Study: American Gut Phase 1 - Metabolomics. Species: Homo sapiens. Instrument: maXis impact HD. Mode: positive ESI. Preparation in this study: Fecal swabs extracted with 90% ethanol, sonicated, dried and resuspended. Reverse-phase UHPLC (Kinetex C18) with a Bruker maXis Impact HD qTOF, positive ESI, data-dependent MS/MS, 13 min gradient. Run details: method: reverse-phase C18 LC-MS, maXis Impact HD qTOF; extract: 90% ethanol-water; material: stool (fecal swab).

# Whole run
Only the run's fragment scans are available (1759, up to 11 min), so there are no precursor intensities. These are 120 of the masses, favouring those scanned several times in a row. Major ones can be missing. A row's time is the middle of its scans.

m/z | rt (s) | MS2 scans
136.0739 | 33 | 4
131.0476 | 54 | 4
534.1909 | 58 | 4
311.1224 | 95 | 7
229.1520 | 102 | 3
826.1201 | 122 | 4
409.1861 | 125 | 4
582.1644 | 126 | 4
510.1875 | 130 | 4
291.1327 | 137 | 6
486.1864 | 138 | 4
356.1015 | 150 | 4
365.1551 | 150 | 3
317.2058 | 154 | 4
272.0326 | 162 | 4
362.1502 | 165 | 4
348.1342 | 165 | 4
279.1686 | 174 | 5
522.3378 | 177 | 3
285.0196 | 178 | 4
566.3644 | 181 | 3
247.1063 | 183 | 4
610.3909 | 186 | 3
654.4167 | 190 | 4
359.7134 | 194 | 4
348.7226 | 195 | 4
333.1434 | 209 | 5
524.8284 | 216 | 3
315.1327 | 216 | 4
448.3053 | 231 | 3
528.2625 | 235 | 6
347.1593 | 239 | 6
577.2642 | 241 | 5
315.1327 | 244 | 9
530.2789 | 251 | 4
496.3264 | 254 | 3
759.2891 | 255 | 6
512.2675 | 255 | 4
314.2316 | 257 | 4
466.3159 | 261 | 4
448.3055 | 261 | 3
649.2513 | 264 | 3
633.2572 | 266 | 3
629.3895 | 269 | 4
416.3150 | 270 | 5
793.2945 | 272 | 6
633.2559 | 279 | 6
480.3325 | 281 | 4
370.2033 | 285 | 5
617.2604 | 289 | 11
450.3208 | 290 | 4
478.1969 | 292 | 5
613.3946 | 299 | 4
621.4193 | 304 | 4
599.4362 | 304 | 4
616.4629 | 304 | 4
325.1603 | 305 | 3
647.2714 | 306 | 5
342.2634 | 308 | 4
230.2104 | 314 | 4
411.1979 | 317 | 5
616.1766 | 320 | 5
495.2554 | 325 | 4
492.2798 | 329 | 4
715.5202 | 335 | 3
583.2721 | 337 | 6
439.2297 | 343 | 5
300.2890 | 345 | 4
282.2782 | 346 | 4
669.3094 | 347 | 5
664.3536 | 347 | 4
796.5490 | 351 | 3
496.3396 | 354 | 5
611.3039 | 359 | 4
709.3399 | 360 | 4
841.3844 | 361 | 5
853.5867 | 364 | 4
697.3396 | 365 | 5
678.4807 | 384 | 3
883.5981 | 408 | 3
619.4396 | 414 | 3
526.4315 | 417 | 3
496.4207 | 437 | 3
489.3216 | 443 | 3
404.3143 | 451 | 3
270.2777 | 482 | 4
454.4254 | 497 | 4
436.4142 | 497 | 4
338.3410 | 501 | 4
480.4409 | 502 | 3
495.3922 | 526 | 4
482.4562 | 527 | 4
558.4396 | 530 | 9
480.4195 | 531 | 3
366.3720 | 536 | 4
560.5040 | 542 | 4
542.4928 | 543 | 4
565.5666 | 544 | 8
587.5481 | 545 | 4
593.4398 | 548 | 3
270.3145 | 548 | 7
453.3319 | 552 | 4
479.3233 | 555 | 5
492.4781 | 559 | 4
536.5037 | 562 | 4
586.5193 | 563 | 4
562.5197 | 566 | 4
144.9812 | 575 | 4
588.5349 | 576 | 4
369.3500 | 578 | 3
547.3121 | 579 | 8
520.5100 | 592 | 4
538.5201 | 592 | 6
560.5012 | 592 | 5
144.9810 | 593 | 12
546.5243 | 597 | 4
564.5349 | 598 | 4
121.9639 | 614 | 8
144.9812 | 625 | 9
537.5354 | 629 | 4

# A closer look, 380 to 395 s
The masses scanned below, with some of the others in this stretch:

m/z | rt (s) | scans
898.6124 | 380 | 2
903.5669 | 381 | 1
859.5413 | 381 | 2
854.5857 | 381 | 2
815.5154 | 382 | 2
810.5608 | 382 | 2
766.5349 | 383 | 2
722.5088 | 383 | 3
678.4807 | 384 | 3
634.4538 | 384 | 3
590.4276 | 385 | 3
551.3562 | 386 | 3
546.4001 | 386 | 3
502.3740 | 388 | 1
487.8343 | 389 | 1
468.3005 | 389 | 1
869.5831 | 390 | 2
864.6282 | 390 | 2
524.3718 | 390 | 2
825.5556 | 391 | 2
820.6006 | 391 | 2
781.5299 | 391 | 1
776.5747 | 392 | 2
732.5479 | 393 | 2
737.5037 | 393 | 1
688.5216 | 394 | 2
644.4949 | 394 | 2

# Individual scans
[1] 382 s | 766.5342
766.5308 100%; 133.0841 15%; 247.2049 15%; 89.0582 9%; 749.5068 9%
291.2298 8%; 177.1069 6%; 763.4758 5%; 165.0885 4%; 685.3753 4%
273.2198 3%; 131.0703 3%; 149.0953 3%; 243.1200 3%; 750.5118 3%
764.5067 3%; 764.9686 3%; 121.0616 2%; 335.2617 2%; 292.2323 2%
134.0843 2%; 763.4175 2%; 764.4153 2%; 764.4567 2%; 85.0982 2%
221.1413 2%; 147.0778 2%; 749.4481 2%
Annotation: Tentatively CCCCCCCCCc1ccc(OCCOCCOCCOCCOCCOCCOCCOCCOCCOCCOCCOCCO)cc1 or a related isomer (C39H72O13, [M+NH4]+). (p = 0.52).
Candidates for C39H72O13 [M+NH4]+, with the chance of each: CCCCCCCCCc1ccc(OCCOCCOCCOCCOCCOCCOCCOCCOCCOCCOCCOCCO)cc1 18% | not listed 82%
Peaks: 89.0582 C4H9O2+ | 131.0703 C6H11O3+ | 133.0841 C6H13O3+ | 149.0953 C10H13O+ | 165.0885 C10H13O2+ | 243.1200 C12H19O5+ | 247.2049 C17H27O+ | 273.2198 C19H29O+ | 291.2298 C19H31O2+ | 749.5068 C39H73O13+ | 766.5308 precursor

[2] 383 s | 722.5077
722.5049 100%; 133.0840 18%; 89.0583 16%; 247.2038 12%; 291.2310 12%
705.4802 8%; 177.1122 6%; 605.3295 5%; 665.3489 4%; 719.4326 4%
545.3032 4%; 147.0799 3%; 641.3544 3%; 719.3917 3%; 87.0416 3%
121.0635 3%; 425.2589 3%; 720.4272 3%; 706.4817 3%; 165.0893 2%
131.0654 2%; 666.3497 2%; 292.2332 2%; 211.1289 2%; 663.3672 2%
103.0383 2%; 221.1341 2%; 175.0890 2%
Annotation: Tentatively CCCCCCCCCc1ccc(OCCOCCOCCOCCOCCOCCOCCOCCOCCOCCOCCO)cc1 (C37H68O12, [M+NH4]+). (p = 0.66).
Candidates for C37H68O12 [M+NH4]+, with the chance of each: CCCCCCCCCc1ccc(OCCOCCOCCOCCOCCOCCOCCOCCOCCOCCOCCO)cc1 66% | not listed 34%
Peaks: 89.0583 C4H9O2+ | 103.0383 C4H7O3+ | 121.0635 C8H9O+ | 133.0840 C6H13O3+ | 147.0799 C10H11O+ | 165.0893 C10H13O2+ | 177.1122 C8H17O4+ | 247.2038 C17H27O+ | 291.2310 C19H31O2+ | 705.4802 C37H69O12+ | 722.5049 precursor

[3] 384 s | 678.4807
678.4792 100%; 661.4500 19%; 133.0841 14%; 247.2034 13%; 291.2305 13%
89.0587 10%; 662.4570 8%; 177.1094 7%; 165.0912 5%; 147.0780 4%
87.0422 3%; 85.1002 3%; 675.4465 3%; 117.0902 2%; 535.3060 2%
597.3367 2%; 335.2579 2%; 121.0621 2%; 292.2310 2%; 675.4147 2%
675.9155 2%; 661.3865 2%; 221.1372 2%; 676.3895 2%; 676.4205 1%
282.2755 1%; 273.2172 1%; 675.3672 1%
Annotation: Likely formula C35H64O11 ([M+NH4]+, ion C35H68NO11+). (p = 0.75).
Candidates for C35H64O11 [M+NH4]+, with the chance of each: CCCCCCCCCc1ccc(OCCOCCOCCOCCOCCOCCOCCOCCOCCOCCO)cc1 27% | CCCCCCC(C)(C)c1ccc(OCCOCCOCCOCCOCCOCCOCCOCCOCCOCCO)cc1 16% | CC(C)CC(C)CC(C)c1ccc(OCCOCCOCCOCCOCCOCCOCCOCCOCCOCCO)cc1 4% | not listed 53%
Peaks: 85.1002 C6H13+ | 87.0422 C4H7O2+ | 89.0587 C4H9O2+ | 117.0902 C6H13O2+ | 133.0841 C6H13O3+ | 165.0912 C10H13O2+ | 221.1372 C10H21O5+ | 247.2034 C17H27O+ | 273.2172 C19H29O+ | 282.2755 C18H36NO+ | 291.2305 C19H31O2+ | 335.2579 C21H35O3+ | 535.3060 C26H47O11+ | 661.4500 C35H65O11+ | 678.4792 precursor

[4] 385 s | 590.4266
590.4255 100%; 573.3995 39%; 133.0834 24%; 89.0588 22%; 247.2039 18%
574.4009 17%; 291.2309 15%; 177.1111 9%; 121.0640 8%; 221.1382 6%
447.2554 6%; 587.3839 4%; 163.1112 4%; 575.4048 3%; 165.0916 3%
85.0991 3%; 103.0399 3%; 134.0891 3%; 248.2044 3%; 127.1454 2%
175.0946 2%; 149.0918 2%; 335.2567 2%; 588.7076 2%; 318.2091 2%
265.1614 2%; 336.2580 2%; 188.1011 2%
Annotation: Likely formula C31H56O9 ([M+NH4]+, ion C31H60NO9+). (p = 0.77).
Candidates for C31H56O9 [M+NH4]+, with the chance of each: CCCCCCC(C)(C)c1ccc(OCCOCCOCCOCCOCCOCCOCCOCCO)cc1 19% | CCCCCCCCCc1ccc(OCCOCCOCCOCCOCCOCCOCCOCCO)cc1 18% | not listed 63%
Peaks: 103.0399 C4H7O3+ | 121.0640 C8H9O+ | 163.1112 C11H15O+ | 165.0916 C10H13O2+ | 175.0946 C8H15O4+ | 247.2039 C17H27O+ | 265.1614 C12H25O6+ | 291.2309 C19H31O2+ | 447.2554 C22H39O9+ | 573.3995 C31H57O9+ | 590.4255 precursor

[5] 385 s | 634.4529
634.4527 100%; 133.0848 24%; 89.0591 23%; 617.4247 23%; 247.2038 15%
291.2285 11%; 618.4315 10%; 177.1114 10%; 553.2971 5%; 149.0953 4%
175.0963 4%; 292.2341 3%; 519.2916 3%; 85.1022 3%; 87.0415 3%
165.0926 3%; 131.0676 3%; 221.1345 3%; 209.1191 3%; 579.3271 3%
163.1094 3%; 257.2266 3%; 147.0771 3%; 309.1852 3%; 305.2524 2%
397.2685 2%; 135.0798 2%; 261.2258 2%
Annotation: Tentatively Nonoxynol-9, CCCCCCCCCc1ccc(OCCOCCOCCOCCOCCOCCOCCOCCOCCO)cc1 (C33H60O10, [M+NH4]+). (p = 0.51).
Candidates for C33H60O10 [M+NH4]+, with the chance of each: Nonoxynol-9, CCCCCCCCCc1ccc(OCCOCCOCCOCCOCCOCCOCCOCCOCCO)cc1 51% | CCC(C)CCC(CC)c1ccc(OCCOCCOCCOCCOCCOCCOCCOCCOCCO)cc1 7% | CCC(C)CC(C)(CC)c1ccc(OCCOCCOCCOCCOCCOCCOCCOCCOCCO)cc1 6% | CCCCCCC(C)(C)c1ccc(OCCOCCOCCOCCOCCOCCOCCOCCOCCO)cc1 5% | not listed 31%
Peaks: 85.1022 C6H13+ | 89.0591 C4H9O2+ | 133.0848 C6H13O3+ | 135.0798 C9H11O+ | 149.0953 C10H13O+ | 163.1094 C11H15O+ | 175.0963 C8H15O4+ | 177.1114 C8H17O4+ | 247.2038 C17H27O+ | 257.2266 C19H29+ | 291.2285 C19H31O2+ | 309.1852 C21H25O2+ | 617.4247 C33H61O10+ | 634.4527 precursor

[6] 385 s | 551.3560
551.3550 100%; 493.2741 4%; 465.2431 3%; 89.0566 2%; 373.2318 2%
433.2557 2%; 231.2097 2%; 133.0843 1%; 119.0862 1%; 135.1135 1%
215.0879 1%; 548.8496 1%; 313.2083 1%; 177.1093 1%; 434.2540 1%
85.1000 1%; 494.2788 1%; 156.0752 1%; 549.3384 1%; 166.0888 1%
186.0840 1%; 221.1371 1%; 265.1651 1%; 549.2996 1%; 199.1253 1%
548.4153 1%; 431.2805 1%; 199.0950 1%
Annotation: Ion formula probably C31H51O8+. This scan alone may not settle the call. (p = 0.82).
Peaks: 85.1000 C6H13+ | 119.0862 C9H11+ | 199.0950 C10H15O4+ | 231.2097 C17H27+ | 265.1651 C12H25O6+ | 373.2318 C23H33O4+ | 431.2805 C26H39O5+ | 433.2557 C25H37O6+ | 465.2431 C25H37O8+ | 493.2741 C27H41O8+ | 551.3550 precursor

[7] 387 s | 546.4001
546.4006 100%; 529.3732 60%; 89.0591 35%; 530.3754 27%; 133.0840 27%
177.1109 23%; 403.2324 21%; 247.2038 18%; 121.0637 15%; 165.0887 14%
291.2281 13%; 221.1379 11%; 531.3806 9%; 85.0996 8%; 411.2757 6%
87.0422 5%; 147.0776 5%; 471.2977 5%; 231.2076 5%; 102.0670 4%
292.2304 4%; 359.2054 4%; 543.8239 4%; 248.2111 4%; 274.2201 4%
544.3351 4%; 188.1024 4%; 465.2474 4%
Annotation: Likely formula C29H52O8 ([M+NH4]+, ion C29H56NO8+). (p = 0.86).
Candidates for C29H52O8 [M+NH4]+, with the chance of each: CCCCCCC(C)(C)c1ccc(OCCOCCOCCOCCOCCOCCOCCO)cc1 21% | CCCCCCCCCc1ccc(OCCOCCOCCOCCOCCOCCOCCO)cc1 12% | not listed 67%
Peaks: 85.0996 C6H13+ | 87.0422 C4H7O2+ | 121.0637 C8H9O+ | 165.0887 C10H13O2+ | 231.2076 C17H27+ | 247.2038 C17H27O+ | 291.2281 C19H31O2+ | 359.2054 C18H31O7+ | 403.2324 C20H35O8+ | 529.3732 C29H53O8+ | 546.4006 precursor

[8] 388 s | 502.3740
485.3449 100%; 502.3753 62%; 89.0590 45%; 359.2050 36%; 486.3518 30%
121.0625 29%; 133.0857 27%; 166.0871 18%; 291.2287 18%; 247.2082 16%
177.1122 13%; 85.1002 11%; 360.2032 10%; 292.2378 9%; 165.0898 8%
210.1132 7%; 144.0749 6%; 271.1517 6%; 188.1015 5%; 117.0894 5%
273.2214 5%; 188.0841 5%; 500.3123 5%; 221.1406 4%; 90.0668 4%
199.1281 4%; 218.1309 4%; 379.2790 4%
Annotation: Ion formula probably C27H52NO7+. (p = 0.58).
Candidates for C27H48O7 [M+NH4]+, with the chance of each: CCCCCCCCCc1ccc(OCCOCCOCCOCCOCCOCCO)cc1 38% | CCCCCCCCCc1ccccc1OCCOCCOCCOCCOCCOCCO 5% | not listed 57%
Peaks: 85.1002 C6H13+ | 117.0894 C6H13O2+ | 165.0898 C10H13O2+ | 210.1132 C11H16NO3+ | 271.1517 C14H23O5+ | 273.2214 C19H29O+ | 359.2050 C18H31O7+ | 360.2032 C17H30NO7+ | 485.3449 C27H49O7+ | 502.3753 precursor

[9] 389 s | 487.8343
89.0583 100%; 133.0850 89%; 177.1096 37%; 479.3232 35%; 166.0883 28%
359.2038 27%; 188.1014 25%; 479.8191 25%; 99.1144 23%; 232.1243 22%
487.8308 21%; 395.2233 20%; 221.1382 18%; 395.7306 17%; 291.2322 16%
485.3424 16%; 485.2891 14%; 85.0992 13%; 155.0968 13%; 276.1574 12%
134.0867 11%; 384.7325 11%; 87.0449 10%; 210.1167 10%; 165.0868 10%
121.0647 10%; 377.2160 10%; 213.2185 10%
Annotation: Fragments with one fitting formula: 89.0583 C4H9O2+, 87.0449 C4H7O2+, 85.0992 C6H13+. Commonly read as 89.0583 (polyethylene glycol unit), though other structures fit. Formula: undetermined. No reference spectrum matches.

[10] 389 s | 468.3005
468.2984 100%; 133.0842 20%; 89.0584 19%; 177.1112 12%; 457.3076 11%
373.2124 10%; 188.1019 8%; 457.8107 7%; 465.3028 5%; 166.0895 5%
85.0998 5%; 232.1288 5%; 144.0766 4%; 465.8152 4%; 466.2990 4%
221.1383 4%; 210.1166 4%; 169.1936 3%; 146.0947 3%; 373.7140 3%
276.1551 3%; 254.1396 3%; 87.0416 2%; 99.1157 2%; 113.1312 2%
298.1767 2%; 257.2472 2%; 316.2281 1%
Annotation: Fragments with one fitting formula: 169.1936 C12H25+, 113.1312 C8H17+, 99.1157 C7H15+, 89.0584 C4H9O2+, 85.0998 C6H13+. Commonly read as 89.0584 (polyethylene glycol unit), though other structures fit. Formula: undetermined. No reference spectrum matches.

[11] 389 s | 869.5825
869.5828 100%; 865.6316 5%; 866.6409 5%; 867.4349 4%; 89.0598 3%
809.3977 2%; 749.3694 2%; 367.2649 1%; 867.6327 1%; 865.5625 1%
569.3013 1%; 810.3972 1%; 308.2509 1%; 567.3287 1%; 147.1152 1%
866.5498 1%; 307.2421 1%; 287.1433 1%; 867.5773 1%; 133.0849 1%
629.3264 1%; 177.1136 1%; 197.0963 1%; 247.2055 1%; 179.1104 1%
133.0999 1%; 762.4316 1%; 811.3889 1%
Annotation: Ion formula probably C42H86NaO16+. Another ion of the same compound would help confirm this.

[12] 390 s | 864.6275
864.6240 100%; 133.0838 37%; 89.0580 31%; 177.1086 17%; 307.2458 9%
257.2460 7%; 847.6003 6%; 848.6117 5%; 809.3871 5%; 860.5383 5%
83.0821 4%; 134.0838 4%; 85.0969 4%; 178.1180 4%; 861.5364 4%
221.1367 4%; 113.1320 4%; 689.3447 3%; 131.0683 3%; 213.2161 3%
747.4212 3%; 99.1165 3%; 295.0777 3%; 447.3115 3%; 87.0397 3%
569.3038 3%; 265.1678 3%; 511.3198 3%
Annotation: Likely formula C42H86O16 ([M+NH4]+, ion C42H90NO16+). (p = 0.72).
Peaks: 89.0580 C4H9O2+ | 99.1165 C7H15+ | 113.1320 C8H17+ | 131.0683 C6H11O3+ | 133.0838 C6H13O3+ | 221.1367 C10H21O5+ | 257.2460 C16H33O2+ | 295.0777 C14H15O7+ | 307.2458 C16H35O5+ | 847.6003 C42H87O16+ | 864.6240 precursor

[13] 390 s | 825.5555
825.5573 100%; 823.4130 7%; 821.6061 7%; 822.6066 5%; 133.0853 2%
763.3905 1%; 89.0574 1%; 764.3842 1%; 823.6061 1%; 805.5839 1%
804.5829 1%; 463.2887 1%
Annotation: Ion formula probably C40H82NaO15+. Another ion of the same compound would help confirm this.

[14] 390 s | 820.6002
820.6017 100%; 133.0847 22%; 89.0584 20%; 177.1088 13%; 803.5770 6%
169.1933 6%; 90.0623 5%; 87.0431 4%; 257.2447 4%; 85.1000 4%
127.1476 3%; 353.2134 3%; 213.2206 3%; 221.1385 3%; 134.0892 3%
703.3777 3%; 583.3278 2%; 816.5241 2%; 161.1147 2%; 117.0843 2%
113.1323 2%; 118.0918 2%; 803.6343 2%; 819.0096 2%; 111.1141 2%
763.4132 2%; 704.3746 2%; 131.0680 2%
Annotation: Likely formula C40H82O15 ([M+NH4]+, ion C40H86NO15+). (p = 0.81). Class: Organooxygen compounds.
Candidates for C40H82O15 [M+NH4]+, with the chance of each: CCCCCCCCCCCCOCCOCCOCCOCCOCCOCCOCCOCCOCCOCCOCCOCCOCCOCCO 44% | not listed 56%
Peaks: 85.1000 C6H13+ | 87.0431 C4H7O2+ | 89.0584 C4H9O2+ | 113.1323 C8H17+ | 127.1476 C9H19+ | 133.0847 C6H13O3+ | 169.1933 C12H25+ | 213.2206 C14H29O+ | 221.1385 C10H21O5+ | 257.2447 C16H33O2+ | 353.2134 C16H33O8+ | 820.6017 precursor

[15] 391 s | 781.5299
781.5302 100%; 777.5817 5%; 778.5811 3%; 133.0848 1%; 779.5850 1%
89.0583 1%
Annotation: Ion formula probably C38H78NaO14+. Another ion of the same compound would help confirm this.

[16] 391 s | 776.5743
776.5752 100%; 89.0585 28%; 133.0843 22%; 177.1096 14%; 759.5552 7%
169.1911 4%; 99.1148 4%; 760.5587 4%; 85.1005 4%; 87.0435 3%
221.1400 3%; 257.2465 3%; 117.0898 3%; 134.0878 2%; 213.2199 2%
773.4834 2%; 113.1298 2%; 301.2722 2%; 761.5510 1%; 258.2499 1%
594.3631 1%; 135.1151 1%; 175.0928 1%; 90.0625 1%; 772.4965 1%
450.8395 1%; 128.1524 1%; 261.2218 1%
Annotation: Tentatively CCCCCCCCCCCCOCCOCCOCCOCCOCCOCCOCCOCCOCCOCCOCCOCCOCCO or a related isomer (C38H78O14, [M+NH4]+). (p = 0.52).
Candidates for C38H78O14 [M+NH4]+, with the chance of each: CCCCCCCCCCCCOCCOCCOCCOCCOCCOCCOCCOCCOCCOCCOCCOCCOCCO 37% | not listed 63%
Peaks: 85.1005 C6H13+ | 87.0435 C4H7O2+ | 89.0585 C4H9O2+ | 99.1148 C7H15+ | 117.0898 C6H13O2+ | 133.0843 C6H13O3+ | 177.1096 C8H17O4+ | 213.2199 C14H29O+ | 257.2465 C16H33O2+ | 301.2722 C18H37O3+ | 776.5752 precursor

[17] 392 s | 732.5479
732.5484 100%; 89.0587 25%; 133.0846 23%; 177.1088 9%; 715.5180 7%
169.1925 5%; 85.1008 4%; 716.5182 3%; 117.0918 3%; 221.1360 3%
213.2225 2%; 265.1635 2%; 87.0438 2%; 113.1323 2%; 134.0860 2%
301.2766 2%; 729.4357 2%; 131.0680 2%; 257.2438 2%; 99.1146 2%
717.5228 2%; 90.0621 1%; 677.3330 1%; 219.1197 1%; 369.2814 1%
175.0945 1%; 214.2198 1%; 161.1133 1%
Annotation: Tentatively CCCCCCCCCCCCOCCOCCOCCOCCOCCOCCOCCOCCOCCOCCOCCOCCO or a related isomer (C36H74O13, [M+NH4]+). (p = 0.51).
Peaks: 85.1008 C6H13+ | 87.0438 C4H7O2+ | 89.0587 C4H9O2+ | 113.1323 C8H17+ | 117.0918 C6H13O2+ | 131.0680 C6H11O3+ | 133.0846 C6H13O3+ | 169.1925 C12H25+ | 175.0945 C8H15O4+ | 219.1197 C10H19O5+ | 221.1360 C10H21O5+ | 257.2438 C16H33O2+ | 265.1635 C12H25O6+ | 715.5180 C36H75O13+ | 716.5182 C35H74NO13+ | 732.5484 precursor

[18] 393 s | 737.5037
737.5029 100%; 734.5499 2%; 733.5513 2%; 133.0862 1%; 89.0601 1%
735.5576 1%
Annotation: Appears at about the same time as scan 17, and the two masses fit one molecule, C36H74O13, as [M+NH4]+ there and [M+Na]+ here. The ion is then C36H74NaO13+.

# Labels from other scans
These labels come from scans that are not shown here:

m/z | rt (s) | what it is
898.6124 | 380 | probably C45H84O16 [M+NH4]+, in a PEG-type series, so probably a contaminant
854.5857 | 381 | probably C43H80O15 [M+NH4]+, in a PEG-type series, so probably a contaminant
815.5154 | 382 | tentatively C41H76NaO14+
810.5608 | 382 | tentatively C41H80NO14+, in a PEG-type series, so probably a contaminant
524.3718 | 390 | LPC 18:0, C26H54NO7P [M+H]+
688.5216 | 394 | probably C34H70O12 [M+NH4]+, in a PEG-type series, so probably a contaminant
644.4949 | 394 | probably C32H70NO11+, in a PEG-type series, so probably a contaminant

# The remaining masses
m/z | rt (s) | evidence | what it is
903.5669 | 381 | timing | probably [M+Na]+ of the molecule that gives 898.6124 (C45H84O16), in a PEG-type series, so probably a contaminant
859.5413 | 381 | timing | probably [M+Na]+ of the molecule that gives 854.5857 (C43H80O15), in a PEG-type series, so probably a contaminant
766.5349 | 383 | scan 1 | tentatively CCCCCCCCCc1ccc(OCCOCCOCCOCCOCCOCCOCCOCCOCCOCCOCCOCCO)cc1 or an isomer, C39H72O13 [M+NH4]+, usually a lab contaminant
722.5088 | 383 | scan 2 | tentatively CCCCCCCCCc1ccc(OCCOCCOCCOCCOCCOCCOCCOCCOCCOCCOCCO)cc1, C37H68O12 [M+NH4]+, usually a lab contaminant
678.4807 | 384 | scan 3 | probably C35H64O11 [M+NH4]+, in a PEG-type series, so probably a contaminant
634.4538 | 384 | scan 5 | tentatively Nonoxynol-9, C33H60O10 [M+NH4]+, usually a lab contaminant
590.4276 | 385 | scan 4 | probably C31H56O9 [M+NH4]+, in a PEG-type series, so probably a contaminant
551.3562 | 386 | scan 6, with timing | tentatively C31H51O8+, though it may just be [M+Na]+ of the molecule that gives 546.4001 (C29H52O8)
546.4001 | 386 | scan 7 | probably C29H52O8 [M+NH4]+, in a PEG-type series, so probably a contaminant
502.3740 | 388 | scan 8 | tentatively C27H52NO7+, in a PEG-type series, so probably a contaminant
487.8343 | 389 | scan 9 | no label
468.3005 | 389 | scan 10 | no label
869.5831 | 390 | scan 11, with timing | probably [M+Na]+ of the molecule that gives 864.6282 (C42H86O16), in a PEG-type series, so probably a contaminant
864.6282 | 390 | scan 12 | probably C42H86O16 [M+NH4]+, in a PEG-type series, so probably a contaminant
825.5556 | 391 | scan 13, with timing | probably [M+Na]+ of the molecule that gives 820.6006 (C40H82O15), in a PEG-type series, so probably a contaminant
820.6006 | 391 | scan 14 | probably C40H82O15 [M+NH4]+, in a PEG-type series, so probably a contaminant
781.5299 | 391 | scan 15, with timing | probably [M+Na]+ of the molecule that gives 776.5747 (C38H78O14), usually a lab contaminant
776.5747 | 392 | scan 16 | tentatively CCCCCCCCCCCCOCCOCCOCCOCCOCCOCCOCCOCCOCCOCCOCCOCCOCCO or an isomer, C38H78O14 [M+NH4]+, usually a lab contaminant
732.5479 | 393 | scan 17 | tentatively CCCCCCCCCCCCOCCOCCOCCOCCOCCOCCOCCOCCOCCOCCOCCOCCO or an isomer, C36H74O13 [M+NH4]+, usually a lab contaminant
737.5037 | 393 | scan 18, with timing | probably [M+Na]+ of the molecule that gives 732.5479 (C36H74O13), usually a lab contaminant

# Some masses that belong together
- At 380 s, 2 masses probably come from one molecule, C45H84O16, in a PEG-type series, so probably a contaminant: 898.6124 [M+NH4]+ and 903.5669 [M+Na]+.
- At 381 s, 2 masses probably come from one molecule, C43H80O15, in a PEG-type series, so probably a contaminant: 854.5857 [M+NH4]+ and 859.5413 [M+Na]+.
- At 390 s, 2 masses probably come from one molecule, C42H86O16, in a PEG-type series, so probably a contaminant: 864.6282 [M+NH4]+ and 869.5831 [M+Na]+.
- At 391 s, 2 masses probably come from one molecule, C40H82O15, in a PEG-type series, so probably a contaminant: 820.6006 [M+NH4]+ and 825.5556 [M+Na]+.
- At 392 s, 2 masses probably come from one molecule, tentatively CCCCCCCCCCCCOCCOCCOCCOCCOCCOCCOCCOCCOCCOCCOCCOCCOCCO or an isomer (C38H78O14), usually a lab contaminant: 776.5747 [M+NH4]+ and 781.5299 [M+Na]+.
- At 393 s, 2 masses probably come from one molecule, tentatively CCCCCCCCCCCCOCCOCCOCCOCCOCCOCCOCCOCCOCCOCCOCCOCCO or an isomer (C36H74O13), usually a lab contaminant: 732.5479 [M+NH4]+ and 737.5037 [M+Na]+.